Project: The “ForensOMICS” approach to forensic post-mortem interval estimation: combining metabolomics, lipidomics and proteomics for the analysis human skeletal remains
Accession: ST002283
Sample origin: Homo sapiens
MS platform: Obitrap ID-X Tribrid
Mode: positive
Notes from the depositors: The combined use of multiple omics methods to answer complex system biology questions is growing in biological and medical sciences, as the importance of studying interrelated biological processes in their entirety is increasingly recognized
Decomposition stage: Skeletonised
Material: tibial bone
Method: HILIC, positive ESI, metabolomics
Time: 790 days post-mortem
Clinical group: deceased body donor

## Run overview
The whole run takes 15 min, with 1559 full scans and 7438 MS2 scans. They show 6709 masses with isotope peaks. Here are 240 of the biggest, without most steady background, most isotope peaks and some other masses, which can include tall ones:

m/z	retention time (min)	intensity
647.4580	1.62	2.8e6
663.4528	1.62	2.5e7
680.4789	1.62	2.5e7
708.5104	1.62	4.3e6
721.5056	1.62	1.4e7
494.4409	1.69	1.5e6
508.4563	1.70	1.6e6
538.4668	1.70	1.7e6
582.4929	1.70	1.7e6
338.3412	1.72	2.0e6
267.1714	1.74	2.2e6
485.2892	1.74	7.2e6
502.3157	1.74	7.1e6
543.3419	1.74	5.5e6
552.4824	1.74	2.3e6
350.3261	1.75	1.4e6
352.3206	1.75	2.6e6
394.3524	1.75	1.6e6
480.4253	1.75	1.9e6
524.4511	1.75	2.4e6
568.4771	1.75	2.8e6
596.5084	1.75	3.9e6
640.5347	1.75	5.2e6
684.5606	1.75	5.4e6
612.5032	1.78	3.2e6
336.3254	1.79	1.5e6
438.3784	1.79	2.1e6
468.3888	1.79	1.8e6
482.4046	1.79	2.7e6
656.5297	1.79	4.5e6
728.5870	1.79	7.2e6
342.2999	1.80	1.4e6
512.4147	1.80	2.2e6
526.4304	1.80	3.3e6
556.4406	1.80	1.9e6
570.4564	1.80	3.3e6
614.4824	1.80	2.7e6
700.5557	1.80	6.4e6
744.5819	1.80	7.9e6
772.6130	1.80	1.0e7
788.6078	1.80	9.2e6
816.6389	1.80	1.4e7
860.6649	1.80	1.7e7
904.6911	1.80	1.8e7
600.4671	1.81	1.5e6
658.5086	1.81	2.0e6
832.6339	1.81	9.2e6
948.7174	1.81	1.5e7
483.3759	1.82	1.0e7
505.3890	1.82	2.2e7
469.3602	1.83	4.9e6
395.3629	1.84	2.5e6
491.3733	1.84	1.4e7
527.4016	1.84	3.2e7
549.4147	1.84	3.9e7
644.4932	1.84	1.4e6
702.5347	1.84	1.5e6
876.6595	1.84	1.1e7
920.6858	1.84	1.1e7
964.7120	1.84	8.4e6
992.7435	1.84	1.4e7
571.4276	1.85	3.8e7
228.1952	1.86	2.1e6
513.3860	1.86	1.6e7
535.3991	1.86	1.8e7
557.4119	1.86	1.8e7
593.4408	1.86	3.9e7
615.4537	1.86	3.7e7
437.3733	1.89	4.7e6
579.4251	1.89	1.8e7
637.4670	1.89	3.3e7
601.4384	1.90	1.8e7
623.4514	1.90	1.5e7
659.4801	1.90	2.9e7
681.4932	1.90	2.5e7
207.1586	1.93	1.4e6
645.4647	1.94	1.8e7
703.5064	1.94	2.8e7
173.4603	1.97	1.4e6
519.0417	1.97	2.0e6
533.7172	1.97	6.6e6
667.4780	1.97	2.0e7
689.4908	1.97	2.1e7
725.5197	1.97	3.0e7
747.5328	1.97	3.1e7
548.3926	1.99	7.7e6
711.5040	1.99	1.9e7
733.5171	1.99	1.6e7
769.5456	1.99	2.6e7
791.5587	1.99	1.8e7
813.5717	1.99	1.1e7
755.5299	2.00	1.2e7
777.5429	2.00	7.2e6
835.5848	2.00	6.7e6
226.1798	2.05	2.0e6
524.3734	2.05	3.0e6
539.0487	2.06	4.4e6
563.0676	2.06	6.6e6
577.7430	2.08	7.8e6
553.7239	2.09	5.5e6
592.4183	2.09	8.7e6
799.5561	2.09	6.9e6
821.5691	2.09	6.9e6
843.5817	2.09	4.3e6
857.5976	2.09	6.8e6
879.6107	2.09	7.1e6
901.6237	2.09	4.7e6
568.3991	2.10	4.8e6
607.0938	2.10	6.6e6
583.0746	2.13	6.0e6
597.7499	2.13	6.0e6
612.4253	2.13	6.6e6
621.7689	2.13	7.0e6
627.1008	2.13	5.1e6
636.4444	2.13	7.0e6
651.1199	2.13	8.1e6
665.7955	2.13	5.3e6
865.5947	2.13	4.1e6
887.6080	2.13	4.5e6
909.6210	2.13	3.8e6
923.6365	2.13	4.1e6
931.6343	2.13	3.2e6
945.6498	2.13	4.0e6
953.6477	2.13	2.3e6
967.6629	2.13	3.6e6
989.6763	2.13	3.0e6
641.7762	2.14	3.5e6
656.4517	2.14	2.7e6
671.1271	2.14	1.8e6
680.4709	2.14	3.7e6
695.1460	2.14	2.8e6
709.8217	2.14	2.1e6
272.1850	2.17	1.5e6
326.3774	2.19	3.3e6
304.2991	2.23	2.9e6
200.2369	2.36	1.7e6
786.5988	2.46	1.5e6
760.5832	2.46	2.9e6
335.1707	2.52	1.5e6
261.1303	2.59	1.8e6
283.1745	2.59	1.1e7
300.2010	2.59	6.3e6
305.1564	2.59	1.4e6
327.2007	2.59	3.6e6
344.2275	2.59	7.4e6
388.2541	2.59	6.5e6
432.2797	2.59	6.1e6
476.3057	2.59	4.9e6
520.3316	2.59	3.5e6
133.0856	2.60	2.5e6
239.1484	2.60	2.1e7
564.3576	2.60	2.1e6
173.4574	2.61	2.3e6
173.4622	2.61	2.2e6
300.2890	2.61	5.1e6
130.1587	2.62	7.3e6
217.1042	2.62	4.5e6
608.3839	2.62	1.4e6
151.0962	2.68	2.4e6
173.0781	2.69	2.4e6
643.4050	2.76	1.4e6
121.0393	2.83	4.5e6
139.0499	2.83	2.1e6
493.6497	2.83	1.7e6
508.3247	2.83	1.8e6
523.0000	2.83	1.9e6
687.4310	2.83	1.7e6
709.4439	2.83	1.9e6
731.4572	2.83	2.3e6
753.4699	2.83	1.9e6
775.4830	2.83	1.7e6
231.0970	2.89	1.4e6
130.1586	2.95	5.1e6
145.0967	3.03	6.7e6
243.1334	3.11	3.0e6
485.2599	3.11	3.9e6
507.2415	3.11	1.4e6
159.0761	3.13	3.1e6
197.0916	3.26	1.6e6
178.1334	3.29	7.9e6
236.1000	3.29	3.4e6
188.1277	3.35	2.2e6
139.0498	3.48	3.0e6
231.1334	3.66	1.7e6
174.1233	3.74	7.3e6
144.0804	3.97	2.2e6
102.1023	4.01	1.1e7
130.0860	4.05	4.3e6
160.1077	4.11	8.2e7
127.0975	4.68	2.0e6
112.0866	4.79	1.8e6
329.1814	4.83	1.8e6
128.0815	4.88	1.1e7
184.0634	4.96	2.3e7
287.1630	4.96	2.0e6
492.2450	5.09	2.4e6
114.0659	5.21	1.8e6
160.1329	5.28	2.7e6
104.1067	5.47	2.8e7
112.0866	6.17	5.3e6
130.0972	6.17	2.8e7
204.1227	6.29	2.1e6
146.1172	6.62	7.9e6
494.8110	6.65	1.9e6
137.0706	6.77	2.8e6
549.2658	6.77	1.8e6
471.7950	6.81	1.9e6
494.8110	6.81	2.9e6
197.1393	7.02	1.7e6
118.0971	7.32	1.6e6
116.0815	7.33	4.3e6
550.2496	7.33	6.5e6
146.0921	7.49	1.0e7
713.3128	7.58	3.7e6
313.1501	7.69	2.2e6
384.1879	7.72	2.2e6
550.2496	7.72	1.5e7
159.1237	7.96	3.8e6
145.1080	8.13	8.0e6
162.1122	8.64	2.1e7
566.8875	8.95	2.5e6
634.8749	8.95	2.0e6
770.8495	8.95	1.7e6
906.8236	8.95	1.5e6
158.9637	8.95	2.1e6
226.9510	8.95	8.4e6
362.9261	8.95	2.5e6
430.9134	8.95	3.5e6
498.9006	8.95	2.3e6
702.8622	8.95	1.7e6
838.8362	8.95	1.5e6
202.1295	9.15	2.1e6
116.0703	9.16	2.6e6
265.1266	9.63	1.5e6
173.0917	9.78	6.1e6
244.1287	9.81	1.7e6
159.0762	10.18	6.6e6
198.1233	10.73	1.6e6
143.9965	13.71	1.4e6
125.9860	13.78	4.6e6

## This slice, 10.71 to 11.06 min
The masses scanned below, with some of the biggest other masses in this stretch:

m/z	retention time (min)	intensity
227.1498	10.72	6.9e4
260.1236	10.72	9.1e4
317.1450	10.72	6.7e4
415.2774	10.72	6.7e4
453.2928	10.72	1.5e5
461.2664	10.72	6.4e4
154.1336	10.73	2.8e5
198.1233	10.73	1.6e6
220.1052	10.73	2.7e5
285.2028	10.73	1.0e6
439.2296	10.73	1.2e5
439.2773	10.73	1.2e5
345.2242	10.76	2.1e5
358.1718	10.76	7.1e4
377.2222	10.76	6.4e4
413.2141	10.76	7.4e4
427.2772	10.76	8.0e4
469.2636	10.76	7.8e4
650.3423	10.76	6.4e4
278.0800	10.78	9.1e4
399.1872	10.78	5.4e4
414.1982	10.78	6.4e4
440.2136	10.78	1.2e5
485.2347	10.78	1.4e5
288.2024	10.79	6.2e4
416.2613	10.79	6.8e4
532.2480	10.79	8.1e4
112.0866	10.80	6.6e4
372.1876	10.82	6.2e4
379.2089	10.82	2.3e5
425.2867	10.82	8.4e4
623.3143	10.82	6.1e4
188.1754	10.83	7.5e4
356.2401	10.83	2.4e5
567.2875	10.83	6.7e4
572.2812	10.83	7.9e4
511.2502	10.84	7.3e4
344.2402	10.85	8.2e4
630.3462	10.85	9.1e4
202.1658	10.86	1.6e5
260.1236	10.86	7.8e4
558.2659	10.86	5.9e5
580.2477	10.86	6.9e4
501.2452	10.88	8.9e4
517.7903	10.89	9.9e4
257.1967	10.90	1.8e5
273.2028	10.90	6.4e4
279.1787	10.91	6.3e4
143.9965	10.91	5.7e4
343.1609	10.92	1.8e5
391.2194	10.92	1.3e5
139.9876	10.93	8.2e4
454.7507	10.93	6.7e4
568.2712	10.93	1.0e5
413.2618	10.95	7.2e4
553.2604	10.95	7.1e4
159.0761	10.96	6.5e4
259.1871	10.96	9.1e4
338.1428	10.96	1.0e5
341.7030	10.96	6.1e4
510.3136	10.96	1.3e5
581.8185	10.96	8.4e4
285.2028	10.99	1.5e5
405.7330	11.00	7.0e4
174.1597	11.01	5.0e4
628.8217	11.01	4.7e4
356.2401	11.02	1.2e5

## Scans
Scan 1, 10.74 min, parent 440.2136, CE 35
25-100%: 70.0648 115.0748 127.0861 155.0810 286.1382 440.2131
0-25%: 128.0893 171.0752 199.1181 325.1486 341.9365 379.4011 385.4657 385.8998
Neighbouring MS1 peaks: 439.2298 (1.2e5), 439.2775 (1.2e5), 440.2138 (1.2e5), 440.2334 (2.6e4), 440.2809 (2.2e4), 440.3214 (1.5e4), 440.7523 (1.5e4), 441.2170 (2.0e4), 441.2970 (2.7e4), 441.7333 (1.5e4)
Likely formula C19H29N5O7 ([M+H]+, ion C19H30N5O7+). (p = 0.95).
Fragment ions: 70.0648 C4H8N+ | 115.0748 C6H11O2+ | 127.0861 C6H11N2O+ | 155.0810 C7H11N2O2+ | 171.0752 C7H11N2O3+ | 199.1181 C8H15N4O2+ | 286.1382 C12H20N3O5+ | 325.1486 C14H21N4O5+ | 440.2131 precursor
Ranked candidates for C19H29N5O7 [M+H]+: NCC(=O)N1CCCC1C(=O)N1CC(O)CC1C(=O)NCC(=O)N1CCCC1C(=O)O: 0.48 | not listed: 0.52

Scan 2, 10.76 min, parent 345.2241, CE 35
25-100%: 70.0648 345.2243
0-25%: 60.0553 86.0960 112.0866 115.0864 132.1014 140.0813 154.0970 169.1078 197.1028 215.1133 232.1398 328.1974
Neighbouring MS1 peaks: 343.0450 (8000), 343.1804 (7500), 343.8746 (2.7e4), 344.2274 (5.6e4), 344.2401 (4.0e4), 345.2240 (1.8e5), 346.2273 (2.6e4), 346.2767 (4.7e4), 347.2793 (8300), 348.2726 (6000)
Likely formula C14H28N6O4 ([M+H]+, ion C14H29N6O4+). (p = 0.97).
Fragment ions: 70.0648 C4H8N+ | 86.0960 C5H12N+ | 112.0866 C5H10N3+ | 115.0864 C5H11N2O+ | 132.1014 C6H14NO2+ | 140.0813 C6H10N3O+ | 154.0970 C7H12N3O+ | 169.1078 C7H13N4O+ | 197.1028 C8H13N4O2+ | 215.1133 C8H15N4O3+ | 232.1398 C8H18N5O3+ | 328.1974 C14H26N5O4+ loss of NH3 | 345.2243 precursor

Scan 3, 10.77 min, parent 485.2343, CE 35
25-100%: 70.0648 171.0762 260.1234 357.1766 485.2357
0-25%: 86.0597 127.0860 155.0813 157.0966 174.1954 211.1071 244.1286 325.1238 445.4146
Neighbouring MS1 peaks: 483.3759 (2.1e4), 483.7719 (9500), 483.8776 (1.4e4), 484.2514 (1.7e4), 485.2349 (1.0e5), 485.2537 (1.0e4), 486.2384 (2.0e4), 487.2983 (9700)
Likely formula C20H32N6O8 ([M+H]+, ion C20H33N6O8+). (p = 0.89). Class: Polypeptides.
Fragment ions: 70.0648 C4H8N+ | 86.0597 C4H8NO+ | 127.0860 C6H11N2O+ | 155.0813 C7H11N2O2+ | 157.0966 C7H13N2O2+ | 171.0762 C7H11N2O3+ | 174.1954 C9H24N3+ | 211.1071 C10H15N2O3+ | 244.1286 C10H18N3O4+ | 260.1234 C10H18N3O5+ | 325.1238 C12H17N6O5+ | 485.2357 precursor

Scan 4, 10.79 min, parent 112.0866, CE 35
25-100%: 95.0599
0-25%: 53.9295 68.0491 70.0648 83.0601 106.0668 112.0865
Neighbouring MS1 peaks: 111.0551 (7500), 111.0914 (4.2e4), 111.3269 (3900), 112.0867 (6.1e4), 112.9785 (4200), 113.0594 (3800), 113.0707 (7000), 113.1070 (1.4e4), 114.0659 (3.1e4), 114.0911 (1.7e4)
The ion is C5H10N3+. (p = 1.00). Class: Organonitrogen compounds.
Fragment ions: 68.0491 C4H6N+ loss of CH4N2 | 83.0601 C4H7N2+ loss of CH3N | 95.0599 C5H7N2+ loss of NH3 | 112.0865 precursor

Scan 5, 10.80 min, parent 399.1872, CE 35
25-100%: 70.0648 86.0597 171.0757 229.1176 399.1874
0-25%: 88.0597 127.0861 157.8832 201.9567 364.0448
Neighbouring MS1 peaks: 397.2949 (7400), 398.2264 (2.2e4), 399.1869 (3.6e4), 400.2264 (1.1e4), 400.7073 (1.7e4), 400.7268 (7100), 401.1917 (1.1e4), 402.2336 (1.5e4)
Likely formula C17H26N4O7 ([M+H]+, ion C17H27N4O7+). (p = 0.94).
Fragment ions: 70.0648 C4H8N+ | 86.0597 C4H8NO+ | 127.0861 C6H11N2O+ | 171.0757 C7H11N2O3+ | 229.1176 C10H17N2O4+ | 399.1874 precursor

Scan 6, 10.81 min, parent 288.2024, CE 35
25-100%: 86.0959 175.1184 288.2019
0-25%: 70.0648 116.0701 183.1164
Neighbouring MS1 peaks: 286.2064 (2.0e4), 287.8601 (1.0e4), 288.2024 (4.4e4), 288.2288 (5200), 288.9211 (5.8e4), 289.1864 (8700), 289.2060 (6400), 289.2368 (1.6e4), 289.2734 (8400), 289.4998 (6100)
[M+H]+ of C12H25N5O3; a weak lead is isoleucylarginine, CCC(C)C(N)C(=O)NC(CCCN=C(N)N)C(=O)O or something close to it. (p = 0.56). Class: Carboxylic acids and derivatives.
Fragment ions: 70.0648 C4H8N+ | 86.0959 C5H12N+ | 116.0701 C5H10NO2+ | 175.1184 C6H15N4O2+ | 288.2019 precursor

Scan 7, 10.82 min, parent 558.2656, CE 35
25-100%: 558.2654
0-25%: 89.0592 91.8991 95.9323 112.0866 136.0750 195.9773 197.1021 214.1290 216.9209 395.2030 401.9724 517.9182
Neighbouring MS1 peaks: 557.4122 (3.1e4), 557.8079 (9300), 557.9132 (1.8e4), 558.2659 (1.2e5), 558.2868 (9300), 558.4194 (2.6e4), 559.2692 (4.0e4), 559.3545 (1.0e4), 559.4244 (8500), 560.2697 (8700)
Likely formula C26H35N7O7 ([M+H]+, ion C26H36N7O7+). (p = 0.95). Class: Polypeptides.
Fragment ions: 112.0866 C5H10N3+ | 136.0750 C8H10NO+ | 214.1290 C8H16N5O2+ | 395.2030 C17H27N6O5+ | 558.2654 precursor

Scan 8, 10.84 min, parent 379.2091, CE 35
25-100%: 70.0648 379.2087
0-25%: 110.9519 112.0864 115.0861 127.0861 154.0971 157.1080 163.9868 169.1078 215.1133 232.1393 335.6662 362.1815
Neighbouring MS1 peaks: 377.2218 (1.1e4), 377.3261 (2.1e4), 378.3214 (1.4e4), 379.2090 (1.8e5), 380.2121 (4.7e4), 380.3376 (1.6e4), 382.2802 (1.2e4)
Likely formula C17H26N6O4 ([M+H]+, ion C17H27N6O4+). (p = 0.98). Class: Polypeptides.
Fragment ions: 70.0648 C4H8N+ | 112.0864 C5H10N3+ | 115.0861 C5H11N2O+ | 127.0861 C6H11N2O+ | 154.0971 C7H12N3O+ | 157.1080 C6H13N4O+ | 169.1078 C7H13N4O+ | 215.1133 C8H15N4O3+ | 232.1393 C8H18N5O3+ | 362.1815 C17H24N5O4+ loss of NH3 | 379.2087 precursor
Ranked candidates for C17H26N6O4 [M+H]+: Arg-Gly-Phe, NC(N)=NCCCC(N)C(=O)NCC(=O)NC(Cc1ccccc1)C(=O)O: 0.44 | not listed: 0.56

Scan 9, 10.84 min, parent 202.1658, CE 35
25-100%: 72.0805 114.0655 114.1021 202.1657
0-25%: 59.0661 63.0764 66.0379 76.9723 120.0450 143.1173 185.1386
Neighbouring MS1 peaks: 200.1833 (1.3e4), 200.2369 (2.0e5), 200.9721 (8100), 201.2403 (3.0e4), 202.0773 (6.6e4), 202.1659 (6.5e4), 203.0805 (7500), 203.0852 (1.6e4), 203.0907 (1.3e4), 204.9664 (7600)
Likely formula C8H19N5O ([M+H]+, ion C8H20N5O+). (p = 0.94). Class: Carboxylic acids and derivatives.
Fragment ions: 72.0805 C4H10N+ | 114.0655 C4H8N3O+ loss of C4H12N2 | 114.1021 C5H12N3+ loss of C3H8N2O | 143.1173 C7H15N2O+ loss of CH5N3 | 185.1386 C8H17N4O+ loss of NH3 | 202.1657 precursor
Ranked candidates for C8H19N5O [M+H]+: N=C(N)NCCCCNC(=O)CCN (in silico): 0.06 | 2-amino-N-[4-(diaminomethylideneamino)butyl]propanamide, CC(N)C(=O)NCCCCN=C(N)N (in silico): 0.04 | CNCC(=O)NCCCCNC(=N)N (in silico): 0.04 | not listed: 0.86

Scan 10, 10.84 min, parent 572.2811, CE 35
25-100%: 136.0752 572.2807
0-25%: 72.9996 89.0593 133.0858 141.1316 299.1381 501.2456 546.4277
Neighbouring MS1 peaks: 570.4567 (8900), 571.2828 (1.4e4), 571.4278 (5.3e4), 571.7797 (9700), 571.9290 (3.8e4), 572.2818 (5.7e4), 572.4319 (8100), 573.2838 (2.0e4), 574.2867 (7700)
No annotation.

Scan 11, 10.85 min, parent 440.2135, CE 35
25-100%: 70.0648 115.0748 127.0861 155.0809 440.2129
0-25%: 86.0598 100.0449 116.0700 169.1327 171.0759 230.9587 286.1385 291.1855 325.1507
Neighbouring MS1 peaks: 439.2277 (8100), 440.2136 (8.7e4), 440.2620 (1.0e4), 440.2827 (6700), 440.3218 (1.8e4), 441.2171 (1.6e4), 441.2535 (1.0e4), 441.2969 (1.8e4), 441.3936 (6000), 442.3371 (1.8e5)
Likely formula C19H29N5O7 ([M+H]+, ion C19H30N5O7+). (p = 0.94).
Fragment ions: 70.0648 C4H8N+ | 86.0598 C4H8NO+ | 115.0748 C6H11O2+ | 116.0700 C5H10NO2+ | 127.0861 C6H11N2O+ | 155.0809 C7H11N2O2+ | 169.1327 C9H17N2O+ | 171.0759 C7H11N2O3+ | 286.1385 C12H20N3O5+ | 325.1507 C16H23NO6+• | 440.2129 precursor
Ranked candidates for C19H29N5O7 [M+H]+: NCC(=O)N1CCCC1C(=O)N1CC(O)CC1C(=O)NCC(=O)N1CCCC1C(=O)O: 0.48 | not listed: 0.52

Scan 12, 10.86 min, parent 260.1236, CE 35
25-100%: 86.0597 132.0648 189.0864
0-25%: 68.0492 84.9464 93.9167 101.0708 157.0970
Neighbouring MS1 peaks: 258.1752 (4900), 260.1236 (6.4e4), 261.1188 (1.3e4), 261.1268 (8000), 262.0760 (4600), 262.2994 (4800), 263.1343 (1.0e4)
Likely formula C10H17N3O5 ([M+H]+, ion C10H18N3O5+). (p = 0.85). Class: Carboxylic acids and derivatives.
Fragment ions: 68.0492 C4H6N+ | 86.0597 C4H8NO+ | 101.0708 C4H9N2O+ | 132.0648 C5H10NO3+ | 157.0970 C7H13N2O2+ | 189.0864 C7H13N2O4+ loss of C3H5NO

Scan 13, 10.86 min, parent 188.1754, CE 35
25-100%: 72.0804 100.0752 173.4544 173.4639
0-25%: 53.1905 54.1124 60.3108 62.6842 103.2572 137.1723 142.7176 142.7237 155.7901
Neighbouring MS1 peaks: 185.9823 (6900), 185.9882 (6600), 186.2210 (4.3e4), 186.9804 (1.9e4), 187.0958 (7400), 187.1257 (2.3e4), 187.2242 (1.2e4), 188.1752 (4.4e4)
Likely formula C9H21N3O ([M+H]+, ion C9H22N3O+). Some main peaks are unassigned, so the spectrum may be mixed.

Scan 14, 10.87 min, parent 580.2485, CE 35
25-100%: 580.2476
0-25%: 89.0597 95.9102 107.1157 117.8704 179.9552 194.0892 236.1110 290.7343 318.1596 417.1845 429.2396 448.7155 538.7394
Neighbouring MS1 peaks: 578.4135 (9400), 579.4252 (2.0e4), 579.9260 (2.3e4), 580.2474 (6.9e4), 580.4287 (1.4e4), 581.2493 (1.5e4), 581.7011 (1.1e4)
Comes out with scan 7, and the two masses fit one molecule, C26H35N7O7, as [M+H]+ there and [M+Na]+ here. That would make the ion C26H35N7NaO7+.
Fragment ions: 194.0892 C7H13N3NaO2+ | 318.1596 C20H20N3O+ | 417.1845 C17H26N6NaO5+ | 580.2476 precursor

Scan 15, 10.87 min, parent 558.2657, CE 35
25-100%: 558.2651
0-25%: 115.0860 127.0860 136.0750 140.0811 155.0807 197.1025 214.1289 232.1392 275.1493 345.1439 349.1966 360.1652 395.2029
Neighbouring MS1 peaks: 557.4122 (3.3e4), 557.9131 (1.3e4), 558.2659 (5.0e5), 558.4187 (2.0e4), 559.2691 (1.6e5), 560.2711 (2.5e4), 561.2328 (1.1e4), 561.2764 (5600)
Likely formula C26H35N7O7 ([M+H]+, ion C26H36N7O7+). (p = 0.98). Class: Polypeptides.
Fragment ions: 115.0860 C5H11N2O+ | 127.0860 C6H11N2O+ | 136.0750 C8H10NO+ | 140.0811 C6H10N3O+ | 155.0807 C7H11N2O2+ | 197.1025 C8H13N4O2+ | 214.1289 C8H16N5O2+ | 232.1392 C8H18N5O3+ | 275.1493 C14H19N4O2+ | 345.1439 C18H21N2O5+ | 360.1652 C17H22N5O4+ | 395.2029 C17H27N6O5+ | 558.2651 precursor
Ranked candidates for C26H35N7O7 [M+H]+: N=C(N)NCCCC(NC(=O)CN)C(=O)NC(Cc1ccc(O)cc1)C(=O)NC(Cc1ccc(O)cc1)C(=O)O (in silico): 0.13 | not listed: 0.87

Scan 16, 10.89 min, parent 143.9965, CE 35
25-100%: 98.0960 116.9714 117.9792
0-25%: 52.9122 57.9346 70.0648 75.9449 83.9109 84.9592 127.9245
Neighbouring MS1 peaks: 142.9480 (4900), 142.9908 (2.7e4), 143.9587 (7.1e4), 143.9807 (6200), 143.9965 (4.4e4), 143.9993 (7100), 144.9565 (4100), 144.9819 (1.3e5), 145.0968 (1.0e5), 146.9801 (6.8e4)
Likely inorganic or metal-containing ion. (p = 0.80) The spectrum may be mixed.

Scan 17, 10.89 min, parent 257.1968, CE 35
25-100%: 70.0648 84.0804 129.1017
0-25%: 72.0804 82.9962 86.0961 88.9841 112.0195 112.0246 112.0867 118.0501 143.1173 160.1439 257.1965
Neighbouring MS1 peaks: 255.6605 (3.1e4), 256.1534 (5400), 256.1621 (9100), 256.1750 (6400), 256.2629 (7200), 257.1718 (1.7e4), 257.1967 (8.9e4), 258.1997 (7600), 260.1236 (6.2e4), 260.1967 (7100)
The ion is C12H25N4O2+. (p = 1.00). Class: Carboxylic acids and derivatives.
Fragment ions: 70.0648 C4H8N+ | 72.0804 C4H10N+ | 84.0804 C5H10N+ | 86.0961 C5H12N+ | 112.0867 C5H10N3+ | 129.1017 C6H13N2O+ | 143.1173 C7H15N2O+ | 160.1439 C7H18N3O+ loss of C5H7NO | 257.1965 precursor

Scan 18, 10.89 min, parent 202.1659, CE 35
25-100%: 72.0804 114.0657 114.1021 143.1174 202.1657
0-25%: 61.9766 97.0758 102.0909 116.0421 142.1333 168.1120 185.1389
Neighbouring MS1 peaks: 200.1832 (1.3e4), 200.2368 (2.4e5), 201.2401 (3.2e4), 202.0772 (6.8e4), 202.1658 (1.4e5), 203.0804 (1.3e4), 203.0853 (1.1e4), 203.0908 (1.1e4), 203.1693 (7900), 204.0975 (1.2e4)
Likely formula C8H19N5O ([M+H]+, ion C8H20N5O+). (p = 0.96). Class: Carboxylic acids and derivatives.
Fragment ions: 72.0804 C4H10N+ | 97.0758 C5H9N2+ | 102.0909 C5H12NO+ | 114.0657 C4H8N3O+ loss of C4H12N2 | 114.1021 C5H12N3+ loss of C3H8N2O | 142.1333 C7H16N3+ loss of CH4N2O | 143.1174 C7H15N2O+ loss of CH5N3 | 185.1389 C8H17N4O+ loss of NH3 | 202.1657 precursor
Ranked candidates for C8H19N5O [M+H]+: N=C(N)NCCCCNC(=O)CCN (in silico): 0.06 | 2-amino-N-[4-(diaminomethylideneamino)butyl]propanamide, CC(N)C(=O)NCCCCN=C(N)N (in silico): 0.04 | CNCC(=O)NCCCCNC(=N)N (in silico): 0.04 | not listed: 0.86

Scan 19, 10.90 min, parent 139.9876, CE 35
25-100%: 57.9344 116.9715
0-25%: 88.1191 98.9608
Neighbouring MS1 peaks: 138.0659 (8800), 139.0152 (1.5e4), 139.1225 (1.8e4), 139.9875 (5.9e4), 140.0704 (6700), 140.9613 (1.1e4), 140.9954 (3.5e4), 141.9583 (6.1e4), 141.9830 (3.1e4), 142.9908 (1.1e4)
Likely inorganic or metal-containing ion. (p = 0.80)

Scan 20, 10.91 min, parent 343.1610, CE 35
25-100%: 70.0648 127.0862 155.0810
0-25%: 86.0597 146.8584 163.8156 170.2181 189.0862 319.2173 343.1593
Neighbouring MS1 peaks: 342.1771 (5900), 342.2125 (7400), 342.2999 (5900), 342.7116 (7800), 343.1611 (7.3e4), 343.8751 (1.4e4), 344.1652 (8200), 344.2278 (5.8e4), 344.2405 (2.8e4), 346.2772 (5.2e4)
Likely formula C14H22N4O6 ([M+H]+, ion C14H23N4O6+). (p = 0.99). Class: Carboxylic acids and derivatives.
Fragment ions: 70.0648 C4H8N+ | 86.0597 C4H8NO+ | 127.0862 C6H11N2O+ | 155.0810 C7H11N2O2+ | 189.0862 C7H13N2O4+ | 343.1593 precursor
Ranked candidates for C14H22N4O6 [M+H]+: NCC(=O)N1CCCC1C(=O)N1CC(O)CC1C(=O)NCC(=O)O (in silico): 0.20 | not listed: 0.80

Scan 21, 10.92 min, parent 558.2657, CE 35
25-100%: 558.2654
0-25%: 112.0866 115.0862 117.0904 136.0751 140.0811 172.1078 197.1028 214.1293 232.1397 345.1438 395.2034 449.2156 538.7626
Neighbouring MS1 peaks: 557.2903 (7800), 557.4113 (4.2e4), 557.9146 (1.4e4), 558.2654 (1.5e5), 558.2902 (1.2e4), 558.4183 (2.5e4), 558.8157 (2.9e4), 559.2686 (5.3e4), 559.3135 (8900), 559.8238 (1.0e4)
Likely formula C26H35N7O7 ([M+H]+, ion C26H36N7O7+). (p = 0.94). Class: Polypeptides.
Fragment ions: 112.0866 C5H10N3+ | 115.0862 C5H11N2O+ | 117.0904 C6H13O2+ | 136.0751 C8H10NO+ | 140.0811 C6H10N3O+ | 172.1078 C7H14N3O2+ | 197.1028 C8H13N4O2+ | 214.1293 C8H16N5O2+ | 232.1397 C8H18N5O3+ | 345.1438 C18H21N2O5+ | 449.2156 C25H29N4O4+ | 558.2654 precursor
Ranked candidates for C26H35N7O7 [M+H]+: N=C(N)NCCCC(NC(=O)CN)C(=O)NC(Cc1ccc(O)cc1)C(=O)NC(Cc1ccc(O)cc1)C(=O)O (in silico): 0.13 | not listed: 0.87

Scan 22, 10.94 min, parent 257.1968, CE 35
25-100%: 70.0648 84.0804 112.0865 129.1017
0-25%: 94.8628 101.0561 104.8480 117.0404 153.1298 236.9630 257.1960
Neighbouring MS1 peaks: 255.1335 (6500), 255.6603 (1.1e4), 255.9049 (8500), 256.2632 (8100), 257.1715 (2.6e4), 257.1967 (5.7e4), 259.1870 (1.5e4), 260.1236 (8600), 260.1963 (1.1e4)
The ion is C12H25N4O2+. (p = 1.00). Class: Carboxylic acids and derivatives.
Fragment ions: 70.0648 C4H8N+ | 84.0804 C5H10N+ | 112.0865 C5H10N3+ | 129.1017 C6H13N2O+ | 257.1960 precursor

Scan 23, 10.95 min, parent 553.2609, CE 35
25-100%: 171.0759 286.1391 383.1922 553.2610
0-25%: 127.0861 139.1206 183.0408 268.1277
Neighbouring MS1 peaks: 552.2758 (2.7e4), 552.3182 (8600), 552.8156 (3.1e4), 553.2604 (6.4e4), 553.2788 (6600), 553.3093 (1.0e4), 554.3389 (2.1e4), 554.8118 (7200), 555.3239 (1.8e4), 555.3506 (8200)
Unknown.

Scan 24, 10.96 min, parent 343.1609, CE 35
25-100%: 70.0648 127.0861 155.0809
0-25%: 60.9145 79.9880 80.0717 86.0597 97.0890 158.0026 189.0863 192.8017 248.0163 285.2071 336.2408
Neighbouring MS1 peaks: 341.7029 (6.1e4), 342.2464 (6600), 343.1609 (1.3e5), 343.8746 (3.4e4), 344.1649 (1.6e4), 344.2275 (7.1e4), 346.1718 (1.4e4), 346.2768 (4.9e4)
Likely formula C14H22N4O6 ([M+H]+, ion C14H23N4O6+). (p = 0.97). Class: Carboxylic acids and derivatives.
Fragment ions: 70.0648 C4H8N+ | 86.0597 C4H8NO+ | 127.0861 C6H11N2O+ | 155.0809 C7H11N2O2+ | 189.0863 C7H13N2O4+
Ranked candidates for C14H22N4O6 [M+H]+: NCC(=O)N1CCCC1C(=O)N1CC(O)CC1C(=O)NCC(=O)O (in silico): 0.20 | not listed: 0.80

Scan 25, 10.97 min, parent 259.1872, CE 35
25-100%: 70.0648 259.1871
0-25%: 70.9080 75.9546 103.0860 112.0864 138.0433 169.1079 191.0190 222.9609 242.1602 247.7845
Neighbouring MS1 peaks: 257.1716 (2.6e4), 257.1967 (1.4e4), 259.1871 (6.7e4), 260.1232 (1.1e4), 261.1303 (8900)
Likely formula C10H22N6O2 ([M+H]+, ion C10H23N6O2+). (p = 0.96). Class: Carboxylic acids and derivatives.
Fragment ions: 70.0648 C4H8N+ | 103.0860 C4H11N2O+ | 112.0864 C5H10N3+ | 169.1079 C7H13N4O+ loss of C3H10N2O | 242.1602 C10H20N5O2+ loss of NH3 | 259.1871 precursor
Ranked candidates for C10H22N6O2 [M+H]+: CCNC(=O)CNC(=O)C(N)CCCN=C(N)N (in silico): 0.10 | not listed: 0.90

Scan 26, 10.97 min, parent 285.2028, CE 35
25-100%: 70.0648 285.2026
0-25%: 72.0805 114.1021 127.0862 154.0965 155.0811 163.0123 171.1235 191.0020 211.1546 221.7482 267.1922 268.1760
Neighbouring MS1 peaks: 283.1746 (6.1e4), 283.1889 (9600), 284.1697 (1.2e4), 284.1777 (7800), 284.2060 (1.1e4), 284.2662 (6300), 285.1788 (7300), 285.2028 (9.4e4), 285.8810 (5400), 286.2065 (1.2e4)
Likely formula C12H24N6O2 ([M+H]+, ion C12H25N6O2+). (p = 0.99). Class: Carboxylic acids and derivatives.
Fragment ions: 70.0648 C4H8N+ | 72.0805 C4H10N+ | 114.1021 C5H12N3+ | 127.0862 C6H11N2O+ | 154.0965 C7H12N3O+ | 155.0811 C7H11N2O2+ | 171.1235 C7H15N4O+ | 211.1546 C10H19N4O+ loss of C2H6N2O | 267.1922 C12H23N6O+ loss of H2O | 268.1760 C12H22N5O2+ loss of NH3 | 285.2026 precursor
Ranked candidates for C12H24N6O2 [M+H]+: N=C(N)NCCCCNC(=O)C1CCCN1C(=O)CN (in silico): 0.22 | not listed: 0.78

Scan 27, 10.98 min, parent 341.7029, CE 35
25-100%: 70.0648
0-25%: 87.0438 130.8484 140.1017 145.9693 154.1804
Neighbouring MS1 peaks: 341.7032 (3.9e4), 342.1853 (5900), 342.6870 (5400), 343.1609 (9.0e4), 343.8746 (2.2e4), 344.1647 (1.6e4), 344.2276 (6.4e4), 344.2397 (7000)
Unassigned.

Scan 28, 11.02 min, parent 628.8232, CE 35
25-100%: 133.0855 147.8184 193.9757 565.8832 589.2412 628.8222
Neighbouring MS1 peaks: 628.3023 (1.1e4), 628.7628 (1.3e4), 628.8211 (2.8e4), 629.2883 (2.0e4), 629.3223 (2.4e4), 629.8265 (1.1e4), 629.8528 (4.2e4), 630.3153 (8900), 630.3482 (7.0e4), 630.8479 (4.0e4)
Likely inorganic or metal-containing ion. (p = 0.65) The spectrum may be mixed.

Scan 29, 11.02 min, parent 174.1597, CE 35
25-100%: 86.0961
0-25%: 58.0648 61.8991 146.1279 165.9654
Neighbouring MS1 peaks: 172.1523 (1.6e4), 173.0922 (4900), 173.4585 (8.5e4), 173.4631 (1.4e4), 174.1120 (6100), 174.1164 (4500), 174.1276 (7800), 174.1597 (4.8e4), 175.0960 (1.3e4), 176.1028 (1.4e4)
Likely formula C8H19N3O ([M+H]+, ion C8H20N3O+). (p = 0.91).
Fragment ions: 58.0648 C3H8N+ | 86.0961 C5H12N+ loss of C3H8N2O | 146.1279 C6H16N3O+ loss of C2H4

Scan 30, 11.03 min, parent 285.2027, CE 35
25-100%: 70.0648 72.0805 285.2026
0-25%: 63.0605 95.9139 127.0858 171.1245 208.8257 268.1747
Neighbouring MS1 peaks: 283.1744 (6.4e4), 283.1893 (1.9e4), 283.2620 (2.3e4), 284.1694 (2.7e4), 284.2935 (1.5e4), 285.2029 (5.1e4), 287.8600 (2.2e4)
Likely formula C12H24N6O2 ([M+H]+, ion C12H25N6O2+). (p = 0.94). Class: Carboxylic acids and derivatives.
Fragment ions: 70.0648 C4H8N+ | 72.0805 C4H10N+ | 127.0858 C6H11N2O+ | 285.2026 precursor
Ranked candidates for C12H24N6O2 [M+H]+: N=C(N)NCCCCNC(=O)C1CCCN1C(=O)CN (in silico): 0.22 | not listed: 0.78

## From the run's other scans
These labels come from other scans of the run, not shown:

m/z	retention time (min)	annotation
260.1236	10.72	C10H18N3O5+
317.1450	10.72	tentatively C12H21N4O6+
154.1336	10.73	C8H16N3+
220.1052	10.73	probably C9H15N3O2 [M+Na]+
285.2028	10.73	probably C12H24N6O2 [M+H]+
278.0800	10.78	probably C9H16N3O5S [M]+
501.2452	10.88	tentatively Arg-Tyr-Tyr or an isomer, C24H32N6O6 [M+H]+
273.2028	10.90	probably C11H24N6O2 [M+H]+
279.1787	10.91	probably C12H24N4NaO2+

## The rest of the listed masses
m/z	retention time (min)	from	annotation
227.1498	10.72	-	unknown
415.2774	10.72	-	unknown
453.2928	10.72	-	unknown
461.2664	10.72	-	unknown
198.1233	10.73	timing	probably [M+H]+ of the molecule that gives 220.1052 (C9H15N3O2)
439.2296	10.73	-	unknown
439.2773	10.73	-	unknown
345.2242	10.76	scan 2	probably C14H28N6O4 [M+H]+
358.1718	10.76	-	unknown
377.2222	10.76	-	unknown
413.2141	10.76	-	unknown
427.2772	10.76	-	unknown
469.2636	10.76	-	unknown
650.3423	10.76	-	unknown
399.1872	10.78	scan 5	probably C17H26N4O7 [M+H]+
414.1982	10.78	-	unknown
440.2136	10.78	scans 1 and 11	probably C19H29N5O7 [M+H]+
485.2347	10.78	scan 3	probably C20H32N6O8 [M+H]+
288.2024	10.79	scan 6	tentatively isoleucylarginine or an isomer, C12H25N5O3 [M+H]+
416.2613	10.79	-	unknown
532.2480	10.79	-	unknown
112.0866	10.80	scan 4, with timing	C5H10N3+, probably an in-source fragment of the molecule that gives 379.2089 (C17H26N6O4)
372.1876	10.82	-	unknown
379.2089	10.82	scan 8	probably C17H26N6O4 [M+H]+
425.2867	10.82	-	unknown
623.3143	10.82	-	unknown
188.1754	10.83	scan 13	probably C9H21N3O [M+H]+ (the spectrum may be mixed)
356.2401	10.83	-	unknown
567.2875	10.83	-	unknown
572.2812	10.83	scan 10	unknown
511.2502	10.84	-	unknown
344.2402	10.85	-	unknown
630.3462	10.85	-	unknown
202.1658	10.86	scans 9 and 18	probably C8H19N5O [M+H]+
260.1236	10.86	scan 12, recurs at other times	probably C10H17N3O5 [M+H]+ (perhaps background, or a peak's tail)
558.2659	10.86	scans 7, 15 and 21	probably C26H35N7O7 [M+H]+
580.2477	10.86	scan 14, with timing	probably [M+Na]+ of the molecule that gives 558.2659 (C26H35N7O7)
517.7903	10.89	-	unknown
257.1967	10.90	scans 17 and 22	C12H25N4O2+
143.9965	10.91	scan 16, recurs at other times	probably an inorganic or metal-containing ion (perhaps background, or a peak's tail)
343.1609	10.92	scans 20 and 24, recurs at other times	probably C14H22N4O6 [M+H]+ (perhaps background, or a peak's tail)
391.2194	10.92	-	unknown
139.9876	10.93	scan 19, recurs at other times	probably an inorganic or metal-containing ion (perhaps background, or a peak's tail)
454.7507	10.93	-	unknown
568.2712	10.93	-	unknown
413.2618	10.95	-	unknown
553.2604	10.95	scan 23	unknown
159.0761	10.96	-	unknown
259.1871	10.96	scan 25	probably C10H22N6O2 [M+H]+
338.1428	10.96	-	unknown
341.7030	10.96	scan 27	unknown
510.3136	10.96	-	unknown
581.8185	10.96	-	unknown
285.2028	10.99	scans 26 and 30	probably C12H24N6O2 [M+H]+
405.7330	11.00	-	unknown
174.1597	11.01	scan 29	probably C8H19N3O [M+H]+
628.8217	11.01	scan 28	probably an inorganic or metal-containing ion
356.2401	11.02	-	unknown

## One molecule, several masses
- At 10.73 min, 2 masses probably come from one molecule, C9H15N3O2: 220.1052 [M+Na]+ and 198.1233 [M+H]+.
- At 10.82 min, 2 masses probably come from one molecule, C17H26N6O4: 379.2089 [M+H]+ and 112.0866 fragment.
- At 10.86 min, 2 masses probably come from one molecule, C26H35N7O7: 558.2659 [M+H]+ and 580.2477 [M+Na]+.